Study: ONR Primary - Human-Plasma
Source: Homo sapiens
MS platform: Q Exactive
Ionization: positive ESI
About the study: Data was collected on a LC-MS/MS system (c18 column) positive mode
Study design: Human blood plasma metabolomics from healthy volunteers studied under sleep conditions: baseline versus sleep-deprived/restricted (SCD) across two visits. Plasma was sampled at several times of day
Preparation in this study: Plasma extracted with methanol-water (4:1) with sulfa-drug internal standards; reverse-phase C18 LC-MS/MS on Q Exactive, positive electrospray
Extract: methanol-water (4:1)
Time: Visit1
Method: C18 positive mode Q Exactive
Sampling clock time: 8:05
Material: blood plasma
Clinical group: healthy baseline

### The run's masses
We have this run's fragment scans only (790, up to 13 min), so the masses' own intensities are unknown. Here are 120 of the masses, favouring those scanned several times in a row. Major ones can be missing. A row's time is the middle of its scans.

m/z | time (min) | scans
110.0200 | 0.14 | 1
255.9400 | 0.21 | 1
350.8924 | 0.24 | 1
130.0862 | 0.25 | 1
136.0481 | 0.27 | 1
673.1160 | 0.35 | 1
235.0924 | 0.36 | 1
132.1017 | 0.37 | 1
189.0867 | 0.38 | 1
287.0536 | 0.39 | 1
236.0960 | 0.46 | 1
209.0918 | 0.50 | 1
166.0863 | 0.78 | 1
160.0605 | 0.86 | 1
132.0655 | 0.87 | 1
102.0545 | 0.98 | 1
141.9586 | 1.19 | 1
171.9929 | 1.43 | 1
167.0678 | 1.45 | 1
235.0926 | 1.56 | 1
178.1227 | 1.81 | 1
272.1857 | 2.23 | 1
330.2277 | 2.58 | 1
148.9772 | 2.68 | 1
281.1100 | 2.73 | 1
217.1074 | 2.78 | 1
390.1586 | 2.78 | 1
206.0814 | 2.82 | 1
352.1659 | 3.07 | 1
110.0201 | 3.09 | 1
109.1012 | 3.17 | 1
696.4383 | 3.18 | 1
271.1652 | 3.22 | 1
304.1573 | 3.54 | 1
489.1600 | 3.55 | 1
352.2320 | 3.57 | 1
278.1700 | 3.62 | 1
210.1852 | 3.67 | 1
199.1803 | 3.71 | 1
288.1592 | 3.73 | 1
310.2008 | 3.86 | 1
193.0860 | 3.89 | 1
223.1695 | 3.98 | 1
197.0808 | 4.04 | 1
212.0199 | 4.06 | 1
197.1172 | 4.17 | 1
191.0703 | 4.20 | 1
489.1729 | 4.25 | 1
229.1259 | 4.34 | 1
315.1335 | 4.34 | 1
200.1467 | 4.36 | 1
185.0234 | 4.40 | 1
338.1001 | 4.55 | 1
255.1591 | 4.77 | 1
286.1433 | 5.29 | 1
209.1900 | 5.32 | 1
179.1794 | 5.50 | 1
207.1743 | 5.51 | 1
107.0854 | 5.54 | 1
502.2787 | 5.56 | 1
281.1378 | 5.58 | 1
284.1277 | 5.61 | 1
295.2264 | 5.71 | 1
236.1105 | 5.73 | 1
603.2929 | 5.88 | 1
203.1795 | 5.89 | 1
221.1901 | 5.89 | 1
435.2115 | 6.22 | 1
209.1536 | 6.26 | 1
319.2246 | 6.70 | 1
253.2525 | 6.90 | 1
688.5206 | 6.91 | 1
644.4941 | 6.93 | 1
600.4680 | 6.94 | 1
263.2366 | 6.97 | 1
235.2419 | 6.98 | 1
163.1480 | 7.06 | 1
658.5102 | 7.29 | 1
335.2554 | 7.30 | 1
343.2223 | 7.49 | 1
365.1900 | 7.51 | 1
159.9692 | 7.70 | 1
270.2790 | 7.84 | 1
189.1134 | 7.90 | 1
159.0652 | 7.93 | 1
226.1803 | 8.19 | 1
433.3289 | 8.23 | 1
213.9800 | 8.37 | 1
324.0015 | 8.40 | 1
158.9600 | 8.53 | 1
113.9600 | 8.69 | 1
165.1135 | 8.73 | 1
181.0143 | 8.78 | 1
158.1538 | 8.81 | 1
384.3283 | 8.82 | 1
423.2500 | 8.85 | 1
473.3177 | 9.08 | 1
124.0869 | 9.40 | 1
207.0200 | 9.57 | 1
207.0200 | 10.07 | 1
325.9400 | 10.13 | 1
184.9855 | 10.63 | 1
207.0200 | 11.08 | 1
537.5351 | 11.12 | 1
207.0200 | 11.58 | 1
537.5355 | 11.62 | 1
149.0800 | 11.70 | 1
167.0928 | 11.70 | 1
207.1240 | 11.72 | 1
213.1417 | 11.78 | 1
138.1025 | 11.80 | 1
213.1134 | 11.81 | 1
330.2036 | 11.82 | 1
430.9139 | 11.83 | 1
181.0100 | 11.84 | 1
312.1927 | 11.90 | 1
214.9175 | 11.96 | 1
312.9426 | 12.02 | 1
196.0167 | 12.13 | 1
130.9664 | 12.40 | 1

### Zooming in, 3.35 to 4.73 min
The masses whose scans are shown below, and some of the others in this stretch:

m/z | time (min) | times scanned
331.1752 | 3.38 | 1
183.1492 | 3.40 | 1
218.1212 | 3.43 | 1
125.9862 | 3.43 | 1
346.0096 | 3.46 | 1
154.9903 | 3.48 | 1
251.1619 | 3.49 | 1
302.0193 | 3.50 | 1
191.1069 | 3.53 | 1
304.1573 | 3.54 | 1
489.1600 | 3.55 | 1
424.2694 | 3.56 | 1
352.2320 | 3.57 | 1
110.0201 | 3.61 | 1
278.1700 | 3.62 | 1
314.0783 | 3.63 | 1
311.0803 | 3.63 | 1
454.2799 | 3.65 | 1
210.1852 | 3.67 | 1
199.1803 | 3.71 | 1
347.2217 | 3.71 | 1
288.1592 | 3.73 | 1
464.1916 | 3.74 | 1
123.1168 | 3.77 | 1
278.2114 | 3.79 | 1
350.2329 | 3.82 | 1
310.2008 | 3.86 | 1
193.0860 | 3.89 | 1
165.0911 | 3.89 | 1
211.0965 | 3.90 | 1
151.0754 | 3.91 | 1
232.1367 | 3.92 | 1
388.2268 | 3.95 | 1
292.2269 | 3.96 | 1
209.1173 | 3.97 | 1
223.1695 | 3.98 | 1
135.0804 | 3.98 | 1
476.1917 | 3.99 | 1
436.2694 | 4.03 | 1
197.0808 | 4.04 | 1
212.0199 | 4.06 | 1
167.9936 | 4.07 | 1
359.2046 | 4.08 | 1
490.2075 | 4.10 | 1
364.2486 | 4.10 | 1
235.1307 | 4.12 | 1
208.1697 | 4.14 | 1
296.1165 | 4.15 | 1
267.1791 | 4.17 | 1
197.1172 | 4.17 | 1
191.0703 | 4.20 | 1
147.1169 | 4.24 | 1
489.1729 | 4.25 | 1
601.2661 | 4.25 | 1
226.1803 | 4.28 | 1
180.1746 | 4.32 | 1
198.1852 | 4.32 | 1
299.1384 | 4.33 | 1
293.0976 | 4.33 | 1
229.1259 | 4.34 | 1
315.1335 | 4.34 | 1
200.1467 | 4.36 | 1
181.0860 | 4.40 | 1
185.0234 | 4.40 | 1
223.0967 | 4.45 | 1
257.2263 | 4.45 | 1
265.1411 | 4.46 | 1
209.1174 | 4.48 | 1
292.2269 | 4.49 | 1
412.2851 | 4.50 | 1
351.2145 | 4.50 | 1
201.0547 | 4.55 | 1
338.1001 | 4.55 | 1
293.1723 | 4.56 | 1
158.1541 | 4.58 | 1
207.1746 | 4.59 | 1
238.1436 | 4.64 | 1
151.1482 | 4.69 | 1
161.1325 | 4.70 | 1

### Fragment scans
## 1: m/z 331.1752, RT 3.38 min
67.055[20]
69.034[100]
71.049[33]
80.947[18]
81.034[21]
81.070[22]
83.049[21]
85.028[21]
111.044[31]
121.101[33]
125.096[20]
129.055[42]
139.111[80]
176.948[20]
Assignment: Best ion formula, uncertain: C16H27O7+. This scan alone may not settle the call. Estimated probability 0.73.
Peak formulas, by exact mass: m/z 67.055 C5H7+; m/z 69.034 C4H5O+; m/z 71.049 C4H7O+; m/z 81.034 C5H5O+; m/z 81.070 C6H9+; m/z 83.049 C5H7O+; m/z 85.028 C4H5O2+; m/z 111.044 C6H7O2+; m/z 121.101 C9H13+; m/z 125.096 C8H13O+; m/z 129.055 C6H9O3+; m/z 139.111 C9H15O+

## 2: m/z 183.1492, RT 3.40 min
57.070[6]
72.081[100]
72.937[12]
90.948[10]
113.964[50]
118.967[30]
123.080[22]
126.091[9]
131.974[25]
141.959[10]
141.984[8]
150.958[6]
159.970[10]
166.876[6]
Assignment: The ion is C10H19N2O+.

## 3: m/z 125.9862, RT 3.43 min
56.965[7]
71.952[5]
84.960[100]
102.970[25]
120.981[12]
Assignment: Probably not a sample metabolite as such: calcium adduct ion, CaC3H4NO2+. Estimated probability 0.65.

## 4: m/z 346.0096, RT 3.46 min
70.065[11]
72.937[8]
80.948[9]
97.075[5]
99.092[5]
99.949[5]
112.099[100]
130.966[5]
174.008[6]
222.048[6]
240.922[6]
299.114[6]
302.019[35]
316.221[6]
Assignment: Mass differences fit CO2 to 302.019. Small ions: 97.075 C5H9N2+, 70.065 C4H8N+. No confident formula. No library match.

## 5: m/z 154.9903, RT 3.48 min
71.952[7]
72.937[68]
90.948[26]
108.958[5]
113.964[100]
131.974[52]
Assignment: Reads as inorganic or metal-containing ion. Estimated probability 0.80.

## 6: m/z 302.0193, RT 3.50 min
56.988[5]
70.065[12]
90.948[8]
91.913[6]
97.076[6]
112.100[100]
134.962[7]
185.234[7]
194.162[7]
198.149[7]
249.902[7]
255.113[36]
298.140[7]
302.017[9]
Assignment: Small ions: 97.076 C5H9N2+, 70.065 C4H8N+. No confident formula. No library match.

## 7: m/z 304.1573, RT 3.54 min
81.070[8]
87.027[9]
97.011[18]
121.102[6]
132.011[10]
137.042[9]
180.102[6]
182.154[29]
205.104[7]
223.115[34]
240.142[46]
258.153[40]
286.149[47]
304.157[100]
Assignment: Best ion formula, uncertain: C14H26NO4S+. Estimated probability 0.78.
Structure candidates for C14H25NO4S [M+H]+, most likely first: O=C(O)CCCCCCCCCC1NC(C(=O)O)CS1 (in silico) (18%); none of these (82%)
Peak formulas, by exact mass: m/z 81.070 C6H9+; m/z 87.027 C4H7S+; m/z 97.011 C5H5S+; m/z 121.102 C9H13+; m/z 132.011 C4H6NO2S+; m/z 137.042 C8H9S+; m/z 180.102 C10H14NO2+; m/z 182.154 C11H20NO+; m/z 205.104 C13H17S+; m/z 223.115 C13H19OS+; m/z 240.142 C13H22NOS+ (loss of CH2O2 + H2O); m/z 304.157 C14H26NO4S+ (precursor)

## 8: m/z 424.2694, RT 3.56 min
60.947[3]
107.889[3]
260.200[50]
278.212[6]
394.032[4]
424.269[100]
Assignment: Best ion formula, uncertain: C23H38NO6+. Estimated probability 0.87.
Peak formulas, by exact mass: m/z 260.200 C17H26NO+; m/z 278.212 C17H28NO2+; m/z 424.269 C23H38NO6+ (precursor)

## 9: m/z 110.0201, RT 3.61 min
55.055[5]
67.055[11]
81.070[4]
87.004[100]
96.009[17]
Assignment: Reads as inorganic or metal-containing ion. This scan alone may not settle the call. Estimated probability 0.90.

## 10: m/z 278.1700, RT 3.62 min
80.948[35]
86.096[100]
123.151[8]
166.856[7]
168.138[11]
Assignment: Small ions: 86.096 C5H12N+. Possible markers: 86.096 (leucine or isoleucine immonium). No confident formula. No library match.

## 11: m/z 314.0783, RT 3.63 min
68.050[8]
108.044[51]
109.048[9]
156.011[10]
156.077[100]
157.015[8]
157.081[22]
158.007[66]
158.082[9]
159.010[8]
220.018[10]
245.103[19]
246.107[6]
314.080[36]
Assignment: Small ions: 156.077 C6H10N3O2+, 108.044 C6H6NO+, 68.050 C4H6N+. No confident formula. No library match.

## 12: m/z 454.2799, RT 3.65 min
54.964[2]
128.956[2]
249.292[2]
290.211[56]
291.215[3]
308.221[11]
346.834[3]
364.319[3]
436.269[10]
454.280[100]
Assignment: Likely formula C24H39NO7 ([M+H]+, ion C24H40NO7+). Estimated probability 0.85.
Peak formulas, by exact mass: m/z 290.211 C18H28NO2+; m/z 308.221 C18H30NO3+; m/z 436.269 C24H38NO6+ (loss of H2O); m/z 454.280 C24H40NO7+ (precursor)

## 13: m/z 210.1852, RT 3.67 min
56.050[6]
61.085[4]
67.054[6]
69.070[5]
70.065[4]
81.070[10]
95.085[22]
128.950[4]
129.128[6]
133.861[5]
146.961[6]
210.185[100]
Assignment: The ion is C13H24NO+. Estimated probability 1.00.
Structure candidates for C13H23NO [M+H]+, most likely first: N-prop-2-ynyldecanamide, C#CCNC(=O)CCCCCCCCC (13%); none of these (87%)
Peak formulas, by exact mass: m/z 56.050 C3H6N+; m/z 67.054 C5H7+; m/z 69.070 C5H9+; m/z 70.065 C4H8N+; m/z 81.070 C6H9+; m/z 95.085 C7H11+; m/z 129.128 C8H17O+ (loss of C5H7N); m/z 210.185 C13H24NO+ (precursor)

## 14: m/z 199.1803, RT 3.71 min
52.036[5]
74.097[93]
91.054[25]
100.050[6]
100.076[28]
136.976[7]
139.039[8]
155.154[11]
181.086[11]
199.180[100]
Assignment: Likely formula C11H22N2O ([M+H]+, ion C11H23N2O+). Estimated probability 0.91. Likely class: Organic carbonic acids and derivatives.
Structure candidates for C11H22N2O [M+H]+, most likely first: 3-cyclohexyl-1,1-diethylurea, CCN(CC)C(=O)NC1CCCCC1 (13%); none of these (87%)
Peak formulas, by exact mass: m/z 74.097 C4H12N+; m/z 91.054 C7H7+; m/z 100.076 C5H10NO+ (loss of C6H13N); m/z 155.154 C9H19N2+ (loss of C2H4O); m/z 199.180 C11H23N2O+ (precursor)

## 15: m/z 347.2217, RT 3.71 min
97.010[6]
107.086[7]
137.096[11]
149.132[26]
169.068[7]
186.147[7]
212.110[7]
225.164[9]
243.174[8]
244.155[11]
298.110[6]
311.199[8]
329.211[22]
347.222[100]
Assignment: The ion is C21H31O4+. Estimated probability 0.98.
Peak formulas, by exact mass: m/z 107.086 C8H11+; m/z 137.096 C9H13O+; m/z 149.132 C11H17+; m/z 225.164 C17H21+; m/z 243.174 C17H23O+; m/z 311.199 C21H27O2+ (loss of 2 H2O); m/z 329.211 C21H29O3+ (loss of H2O); m/z 347.222 C21H31O4+ (precursor)

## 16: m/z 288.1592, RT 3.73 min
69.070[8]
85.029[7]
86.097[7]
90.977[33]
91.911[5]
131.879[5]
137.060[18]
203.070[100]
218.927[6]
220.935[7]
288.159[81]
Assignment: The ion is C17H22NO3+. Estimated probability 0.99.
Peak formulas, by exact mass: m/z 69.070 C5H9+; m/z 85.029 C4H5O2+; m/z 86.097 C5H12N+; m/z 137.060 C8H9O2+; m/z 203.070 C12H11O3+ (loss of C5H11N); m/z 288.159 C17H22NO3+ (precursor)

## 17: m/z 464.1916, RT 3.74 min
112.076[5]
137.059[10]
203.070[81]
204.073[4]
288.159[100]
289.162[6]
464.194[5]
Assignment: Likely formula C23H29NO9 ([M+H]+, ion C23H30NO9+). Estimated probability 0.99. Likely class: Organooxygen compounds.
Structure candidates for C23H29NO9 [M+H]+, most likely first: COc1cc(C=CC=CC(=O)N2CCCCC2)ccc1OC1OC(C(=O)O)C(O)C(O)C1O (in silico) (21%); COc1ccc(C=CC=CC(=O)N2CCCCC2)cc1OC1OC(C(=O)O)C(O)C(O)C1O (in silico) (3%); none of these (76%)
Peak formulas, by exact mass: m/z 112.076 C6H10NO+; m/z 137.059 C8H9O2+; m/z 203.070 C12H11O3+; m/z 288.159 C17H22NO3+; m/z 464.194 C23H30NO9+ (precursor)

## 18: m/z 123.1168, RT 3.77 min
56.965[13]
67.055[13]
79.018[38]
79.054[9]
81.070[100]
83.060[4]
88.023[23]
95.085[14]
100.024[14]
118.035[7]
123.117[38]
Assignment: The ion is C9H15+. Estimated probability 1.00.
Peak formulas, by exact mass: m/z 67.055 C5H7+ (loss of C4H8); m/z 79.054 C6H7+ (loss of C3H8); m/z 81.070 C6H9+ (loss of C3H6); m/z 95.085 C7H11+ (loss of C2H4); m/z 123.117 C9H15+ (precursor)

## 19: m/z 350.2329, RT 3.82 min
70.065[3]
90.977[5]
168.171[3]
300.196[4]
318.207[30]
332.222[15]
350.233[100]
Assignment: Likely formula C20H31NO4 ([M+H]+, ion C20H32NO4+). Estimated probability 0.87.
Peak formulas, by exact mass: m/z 70.065 C4H8N+; m/z 300.196 C19H26NO2+; m/z 318.207 C19H28NO3+ (loss of CH4O); m/z 332.222 C20H30NO3+ (loss of H2O); m/z 350.233 C20H32NO4+ (precursor)

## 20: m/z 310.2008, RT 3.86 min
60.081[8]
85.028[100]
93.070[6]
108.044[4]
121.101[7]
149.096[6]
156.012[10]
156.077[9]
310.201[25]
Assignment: acylcarnitine; CAR 10:3; C17H27NO4; [M+H]+.
Peak formulas, by exact mass: m/z 60.081 C3H10N+; m/z 85.028 C4H5O2+; m/z 93.070 C7H9+; m/z 121.101 C9H13+; m/z 149.096 C10H13O+; m/z 310.201 C17H28NO4+ (precursor)

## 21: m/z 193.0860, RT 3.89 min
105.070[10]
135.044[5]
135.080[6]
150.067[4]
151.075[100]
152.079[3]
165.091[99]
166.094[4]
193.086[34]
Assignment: The ion is C11H13O3+. Estimated probability 1.00. Likely class: Phenylpropanoic acids.
Peak formulas, by exact mass: m/z 105.070 C8H9+ (loss of C3H4O3); m/z 135.044 C8H7O2+ (loss of C3H6O); m/z 135.080 C9H11O+ (loss of C2H2O2); m/z 151.075 C9H11O2+ (loss of C2H2O); m/z 165.091 C10H13O2+ (loss of CO); m/z 193.086 C11H13O3+ (precursor)

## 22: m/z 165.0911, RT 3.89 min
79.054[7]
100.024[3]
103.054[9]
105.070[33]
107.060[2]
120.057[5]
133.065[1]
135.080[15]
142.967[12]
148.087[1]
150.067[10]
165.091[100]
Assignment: The ion is C10H13O2+. May be an in-source fragment. Estimated probability 1.00.
Peak formulas, by exact mass: m/z 79.054 C6H7+ (loss of C4H6O2); m/z 103.054 C8H7+ (loss of C2H6O2); m/z 105.070 C8H9+ (loss of C2H4O2); m/z 120.057 C8H8O+•; m/z 135.080 C9H11O+ (loss of CH2O); m/z 150.067 C9H10O2+•; m/z 165.091 C10H13O2+ (precursor)

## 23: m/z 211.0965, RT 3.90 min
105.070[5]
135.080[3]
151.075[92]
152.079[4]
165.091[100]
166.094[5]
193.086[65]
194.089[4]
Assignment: [M+H]+ of C11H14O4; a weak lead is 3-(3,5-dimethoxyphenyl)propanoic acid, COc1cc(CCC(=O)O)cc(OC)c1 or something close to it. Estimated probability 0.51. Likely class: Phenylpropanoic acids.
Structure candidates for C11H14O4 [M+H]+, most likely first: 3-(3,5-dimethoxyphenyl)propanoic acid, COc1cc(CCC(=O)O)cc(OC)c1 (38%); none of these (62%)
Peak formulas, by exact mass: m/z 105.070 C8H9+; m/z 151.075 C9H11O2+ (loss of C2H4O2); m/z 165.091 C10H13O2+ (loss of CH2O2); m/z 193.086 C11H13O3+ (loss of H2O)

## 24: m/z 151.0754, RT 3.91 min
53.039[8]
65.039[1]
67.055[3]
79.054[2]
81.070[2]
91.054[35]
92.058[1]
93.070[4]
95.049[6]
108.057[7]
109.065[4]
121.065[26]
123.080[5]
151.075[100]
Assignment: The ion is C9H11O2+. Estimated probability 1.00. Likely class: Benzene and substituted derivatives. May be an in-source fragment.
Peak formulas, by exact mass: m/z 53.039 C4H5+ (loss of C5H6O2); m/z 67.055 C5H7+ (loss of C4H4O2); m/z 79.054 C6H7+ (loss of C3H4O2); m/z 81.070 C6H9+ (loss of C3H2O2); m/z 91.054 C7H7+ (loss of C2H4O2); m/z 93.070 C7H9+ (loss of C2H2O2); m/z 95.049 C6H7O+ (loss of C3H4O); m/z 108.057 C7H8O+•; m/z 109.065 C7H9O+ (loss of C2H2O); m/z 121.065 C8H9O+ (loss of CH2O); m/z 123.080 C8H11O+ (loss of CO); m/z 151.075 C9H11O2+ (precursor)

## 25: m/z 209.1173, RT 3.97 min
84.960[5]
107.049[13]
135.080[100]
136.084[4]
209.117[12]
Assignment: The ion is C12H17O3+. Estimated probability 0.99.
Peak formulas, by exact mass: m/z 107.049 C7H7O+; m/z 135.080 C9H11O+ (loss of C3H6O2); m/z 209.117 C12H17O3+ (precursor)

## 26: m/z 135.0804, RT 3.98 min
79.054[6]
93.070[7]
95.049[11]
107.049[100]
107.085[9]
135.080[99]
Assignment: The ion is C9H11O+. Estimated probability 1.00. Likely class: Phenol ethers.
Peak formulas, by exact mass: m/z 79.054 C6H7+ (loss of C3H4O); m/z 93.070 C7H9+ (loss of C2H2O); m/z 95.049 C6H7O+ (loss of C3H4); m/z 107.049 C7H7O+ (loss of C2H4); m/z 107.085 C8H11+ (loss of CO); m/z 135.080 C9H11O+ (precursor)

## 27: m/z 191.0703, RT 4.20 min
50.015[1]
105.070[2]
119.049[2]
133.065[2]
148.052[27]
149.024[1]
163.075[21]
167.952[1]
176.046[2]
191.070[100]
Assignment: The ion is C11H11O3+. Estimated probability 1.00. Likely class: Cinnamic acids and derivatives.
Peak formulas, by exact mass: m/z 105.070 C8H9+ (loss of C3H2O3); m/z 119.049 C8H7O+ (loss of C3H4O2); m/z 133.065 C9H9O+ (loss of C2H2O2); m/z 148.052 C9H8O2+•; m/z 149.024 C8H5O3+ (loss of C3H6); m/z 163.075 C10H11O2+ (loss of CO); m/z 191.070 C11H11O3+ (precursor)

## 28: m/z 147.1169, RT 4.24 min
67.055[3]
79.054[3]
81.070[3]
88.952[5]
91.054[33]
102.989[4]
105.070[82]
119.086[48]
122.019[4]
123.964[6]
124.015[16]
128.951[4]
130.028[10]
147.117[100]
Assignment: The ion is C11H15+. Estimated probability 1.00.
Peak formulas, by exact mass: m/z 81.070 C6H9+ (loss of C5H6); m/z 91.054 C7H7+ (loss of C4H8); m/z 105.070 C8H9+ (loss of C3H6); m/z 119.086 C9H11+ (loss of C2H4); m/z 147.117 C11H15+ (precursor)

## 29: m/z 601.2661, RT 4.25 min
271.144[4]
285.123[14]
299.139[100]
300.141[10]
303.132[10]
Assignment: The ion is C33H37N4O7+. Estimated probability 0.95. Likely class: Tetrapyrroles and derivatives.
Peak formulas, by exact mass: m/z 285.123 C16H17N2O3+; m/z 299.139 C17H19N2O3+

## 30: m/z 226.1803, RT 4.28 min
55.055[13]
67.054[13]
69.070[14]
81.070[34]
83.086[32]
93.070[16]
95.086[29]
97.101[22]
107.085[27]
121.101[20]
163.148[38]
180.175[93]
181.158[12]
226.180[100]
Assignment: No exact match. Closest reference: FA 13:1;O2 ([M+H-H2O]+ 227.1642), shifted by -0.9840 (+HN -O). That gives C13H24NO2+. Probably O replaced by NH (such as acid to amide); the site is not known. Treat the relationship as a lead only.
Peak formulas, by exact mass: m/z 55.055 C4H7+; m/z 67.054 C5H7+; m/z 69.070 C5H9+; m/z 81.070 C6H9+; m/z 83.086 C6H11+; m/z 93.070 C7H9+; m/z 95.086 C7H11+; m/z 97.101 C7H13+; m/z 107.085 C8H11+; m/z 121.101 C9H13+; m/z 163.148 C12H19+ (loss of CH5NO2); m/z 180.175 C12H22N+ (loss of CH2O2); m/z 181.158 C12H21O+ (loss of CH3NO); m/z 226.180 C13H24NO2+ (precursor)

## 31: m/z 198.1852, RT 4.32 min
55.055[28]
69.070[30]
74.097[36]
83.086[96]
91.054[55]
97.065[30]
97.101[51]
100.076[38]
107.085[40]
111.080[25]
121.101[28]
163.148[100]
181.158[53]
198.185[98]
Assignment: The ion is C12H24NO+. Estimated probability 1.00. Likely class: Fatty Acyls.
Structure candidates for C12H25NO2 [M+H-H2O]+, most likely first: 3-hydroxydodecanamide, CCCCCCCCCC(O)CC(N)=O (7%); CCCCCCC(O)CCCCC(N)=O (in silico) (3%); none of these (90%)
Peak formulas, by exact mass: m/z 55.055 C4H7+; m/z 69.070 C5H9+; m/z 74.097 C4H12N+; m/z 83.086 C6H11+; m/z 91.054 C7H7+; m/z 97.065 C6H9O+; m/z 97.101 C7H13+; m/z 100.076 C5H10NO+ (loss of C7H14); m/z 107.085 C8H11+; m/z 111.080 C7H11O+ (loss of C5H13N); m/z 121.101 C9H13+; m/z 163.148 C12H19+ (loss of H2O + NH3); m/z 181.158 C12H21O+ (loss of NH3); m/z 198.185 C12H24NO+ (precursor)

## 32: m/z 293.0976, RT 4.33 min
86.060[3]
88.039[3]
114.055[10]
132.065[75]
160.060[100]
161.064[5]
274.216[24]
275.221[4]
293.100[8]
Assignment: Neutral formula C10H16N2O8 ([M+H]+); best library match EDTA, SMILES C(=O)(O)CN(CCN(CC(=O)O)CC(=O)O)CC(=O)O. Compound class: Organic acids and derivatives / Carboxylic acids and derivatives.
Peak formulas, by exact mass: m/z 86.060 C4H8NO+; m/z 88.039 C3H6NO2+; m/z 114.055 C5H8NO2+; m/z 132.065 C5H10NO3+; m/z 160.060 C6H10NO4+ (piece *CCN(CC(=O)O)CC(=O)O); m/z 293.100 C10H17N2O8+ (precursor)

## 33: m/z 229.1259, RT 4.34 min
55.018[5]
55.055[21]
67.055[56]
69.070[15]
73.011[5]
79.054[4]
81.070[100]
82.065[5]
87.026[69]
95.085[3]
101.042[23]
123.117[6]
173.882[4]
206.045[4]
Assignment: The ion is C12H21O2S+. Estimated probability 0.99.
Peak formulas, by exact mass: m/z 55.018 C3H3O+; m/z 55.055 C4H7+; m/z 67.055 C5H7+; m/z 69.070 C5H9+; m/z 73.011 C3H5S+; m/z 81.070 C6H9+; m/z 87.026 C4H7S+; m/z 101.042 C5H9S+; m/z 123.117 C9H15+

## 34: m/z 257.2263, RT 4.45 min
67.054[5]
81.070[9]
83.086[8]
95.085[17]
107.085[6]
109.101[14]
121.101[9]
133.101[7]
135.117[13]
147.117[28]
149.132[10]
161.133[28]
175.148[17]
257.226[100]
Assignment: The ion is C19H29+. Estimated probability 1.00. Likely class: Steroids and steroid derivatives.
Structure candidates, most likely first: Androstane-3,17-diol, CC12CCC3C(CCC4CC(O)CCC43C)C1CCC2O as [M+H-2H2O]+ (17%); CC12CCCC1C1CC=C3CC(O)CCC3(C)C1CC2 as [M+H-H2O]+ (9%); CC12CCCC=C1CCC1C2CCC2(C)C(O)CCC12 as [M+H-H2O]+ (9%); none of these (65%)
Peak formulas, by exact mass: m/z 67.054 C5H7+; m/z 81.070 C6H9+; m/z 83.086 C6H11+; m/z 95.085 C7H11+; m/z 107.085 C8H11+; m/z 109.101 C8H13+; m/z 121.101 C9H13+; m/z 133.101 C10H13+; m/z 135.117 C10H15+; m/z 147.117 C11H15+; m/z 149.132 C11H17+; m/z 161.133 C12H17+ (loss of C7H12); m/z 175.148 C13H19+ (loss of C6H10); m/z 257.226 C19H29+ (precursor)

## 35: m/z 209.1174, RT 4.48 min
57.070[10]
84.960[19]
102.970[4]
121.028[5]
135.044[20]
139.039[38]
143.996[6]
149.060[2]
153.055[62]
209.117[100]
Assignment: The ion is C12H17O3+. Estimated probability 1.00.
Structure candidates for C12H16O3 [M+H]+, most likely first: 1-(2,4-dihydroxyphenyl)-3-methylpentan-1-one, CCC(C)CC(=O)c1ccc(O)cc1O (11%); 1-(2,4-dihydroxyphenyl)-3,3-dimethylbutan-1-one, CC(C)(C)CC(=O)c1ccc(O)cc1O (3%); none of these (86%)
Peak formulas, by exact mass: m/z 57.070 C4H9+; m/z 121.028 C7H5O2+ (loss of C5H12O); m/z 135.044 C8H7O2+ (loss of C4H10O); m/z 139.039 C7H7O3+ (loss of C5H10); m/z 153.055 C8H9O3+ (loss of C4H8); m/z 209.117 C12H17O3+ (precursor)

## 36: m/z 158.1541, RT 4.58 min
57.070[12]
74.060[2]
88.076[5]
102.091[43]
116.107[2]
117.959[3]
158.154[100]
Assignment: Likely formula C9H19NO ([M+H]+, ion C9H20NO+). Estimated probability 0.99.
Peak formulas, by exact mass: m/z 57.070 C4H9+; m/z 74.060 C3H8NO+ (loss of C6H12); m/z 88.076 C4H10NO+ (loss of C5H10); m/z 102.091 C5H12NO+ (loss of C4H8); m/z 116.107 C6H14NO+ (loss of C3H6); m/z 158.154 C9H20NO+ (precursor)

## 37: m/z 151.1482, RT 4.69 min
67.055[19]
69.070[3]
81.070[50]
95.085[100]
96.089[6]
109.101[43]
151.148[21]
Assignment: The ion is C11H19+. Estimated probability 1.00.
Peak formulas, by exact mass: m/z 67.055 C5H7+ (loss of C6H12); m/z 81.070 C6H9+ (loss of C5H10); m/z 95.085 C7H11+ (loss of C4H8); m/z 109.101 C8H13+ (loss of C3H6); m/z 151.148 C11H19+ (precursor)

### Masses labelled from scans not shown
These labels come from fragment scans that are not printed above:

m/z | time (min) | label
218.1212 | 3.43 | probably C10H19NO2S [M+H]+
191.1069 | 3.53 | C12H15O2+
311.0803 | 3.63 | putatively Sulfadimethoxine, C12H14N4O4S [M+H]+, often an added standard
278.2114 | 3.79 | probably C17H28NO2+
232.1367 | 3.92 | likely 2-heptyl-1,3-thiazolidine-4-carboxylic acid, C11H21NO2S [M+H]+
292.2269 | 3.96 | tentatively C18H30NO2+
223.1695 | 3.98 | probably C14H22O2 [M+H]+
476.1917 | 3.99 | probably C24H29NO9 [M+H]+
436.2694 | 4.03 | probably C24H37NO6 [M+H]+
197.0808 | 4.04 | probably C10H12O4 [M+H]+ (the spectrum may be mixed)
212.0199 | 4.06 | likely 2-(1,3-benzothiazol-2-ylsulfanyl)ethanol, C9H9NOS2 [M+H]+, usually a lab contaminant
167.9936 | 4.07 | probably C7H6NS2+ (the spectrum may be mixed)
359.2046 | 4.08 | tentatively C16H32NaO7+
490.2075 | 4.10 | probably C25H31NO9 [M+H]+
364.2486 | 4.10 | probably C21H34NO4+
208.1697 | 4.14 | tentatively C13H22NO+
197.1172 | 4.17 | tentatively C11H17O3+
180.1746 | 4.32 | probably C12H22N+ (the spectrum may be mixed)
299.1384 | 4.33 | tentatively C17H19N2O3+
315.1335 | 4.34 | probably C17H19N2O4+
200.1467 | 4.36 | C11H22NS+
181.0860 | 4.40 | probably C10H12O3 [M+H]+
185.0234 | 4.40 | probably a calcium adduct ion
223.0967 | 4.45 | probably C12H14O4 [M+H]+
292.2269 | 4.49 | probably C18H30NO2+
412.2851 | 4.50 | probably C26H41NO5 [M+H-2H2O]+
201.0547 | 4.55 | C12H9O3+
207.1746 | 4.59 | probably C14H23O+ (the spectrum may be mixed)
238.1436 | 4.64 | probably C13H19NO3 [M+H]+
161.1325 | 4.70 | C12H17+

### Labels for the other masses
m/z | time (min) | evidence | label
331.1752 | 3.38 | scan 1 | tentatively C16H27O7+
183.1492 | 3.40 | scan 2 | probably C10H19N2O+
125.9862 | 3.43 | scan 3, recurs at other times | probably a calcium adduct ion (perhaps background, or a peak's tail)
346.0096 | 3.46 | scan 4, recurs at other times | no label (perhaps background, or a peak's tail)
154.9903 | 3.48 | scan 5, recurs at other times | probably an inorganic or metal-containing ion (perhaps background, or a peak's tail)
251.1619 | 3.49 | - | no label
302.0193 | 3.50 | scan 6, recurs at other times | no label (perhaps background, or a peak's tail)
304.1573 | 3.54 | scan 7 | tentatively C14H26NO4S+
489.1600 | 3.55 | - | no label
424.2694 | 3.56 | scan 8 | tentatively C23H38NO6+
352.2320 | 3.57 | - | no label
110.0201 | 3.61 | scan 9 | probably an inorganic or metal-containing ion
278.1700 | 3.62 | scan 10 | no label
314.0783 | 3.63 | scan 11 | no label
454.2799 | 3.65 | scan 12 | probably C24H39NO7 [M+H]+
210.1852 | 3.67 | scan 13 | C13H24NO+
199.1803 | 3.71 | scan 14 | probably C11H22N2O [M+H]+
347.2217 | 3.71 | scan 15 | C21H31O4+
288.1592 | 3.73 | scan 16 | C17H22NO3+
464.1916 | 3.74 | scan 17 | probably C23H29NO9 [M+H]+
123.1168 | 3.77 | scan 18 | C9H15+
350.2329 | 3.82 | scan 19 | probably C20H31NO4 [M+H]+
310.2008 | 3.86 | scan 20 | CAR 10:3, C17H27NO4 [M+H]+
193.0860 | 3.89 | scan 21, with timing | probably [M+H-H2O]+ of the molecule that gives 211.0965 (tentatively 3-(3,5-dimethoxyphenyl)propanoic acid or an isomer)
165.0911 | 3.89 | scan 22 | C10H13O2+
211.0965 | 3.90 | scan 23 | tentatively 3-(3,5-dimethoxyphenyl)propanoic acid or an isomer, C11H14O4 [M+H]+
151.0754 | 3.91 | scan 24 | C9H11O2+
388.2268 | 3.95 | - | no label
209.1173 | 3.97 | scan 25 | C12H17O3+
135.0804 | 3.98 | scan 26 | C9H11O+
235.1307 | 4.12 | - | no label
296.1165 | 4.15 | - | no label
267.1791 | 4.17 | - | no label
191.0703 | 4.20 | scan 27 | C11H11O3+
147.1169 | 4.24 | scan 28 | C11H15+
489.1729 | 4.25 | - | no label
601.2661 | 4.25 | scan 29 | C33H37N4O7+
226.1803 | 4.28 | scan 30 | C13H24NO2+
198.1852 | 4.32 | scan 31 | C12H24NO+
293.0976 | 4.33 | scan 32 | putatively EDTA, C10H16N2O8 [M+H]+, usually a lab contaminant
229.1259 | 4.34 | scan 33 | C12H21O2S+
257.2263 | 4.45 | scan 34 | C19H29+
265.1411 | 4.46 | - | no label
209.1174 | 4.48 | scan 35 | C12H17O3+
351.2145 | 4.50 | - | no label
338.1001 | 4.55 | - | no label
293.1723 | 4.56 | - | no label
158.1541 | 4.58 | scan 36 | probably C9H19NO [M+H]+
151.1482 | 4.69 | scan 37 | C11H19+

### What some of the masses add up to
- At 3.90 min, 2 masses probably come from one molecule, tentatively 3-(3,5-dimethoxyphenyl)propanoic acid or an isomer (C11H14O4): 211.0965 [M+H]+ and 193.0860 [M+H-H2O]+.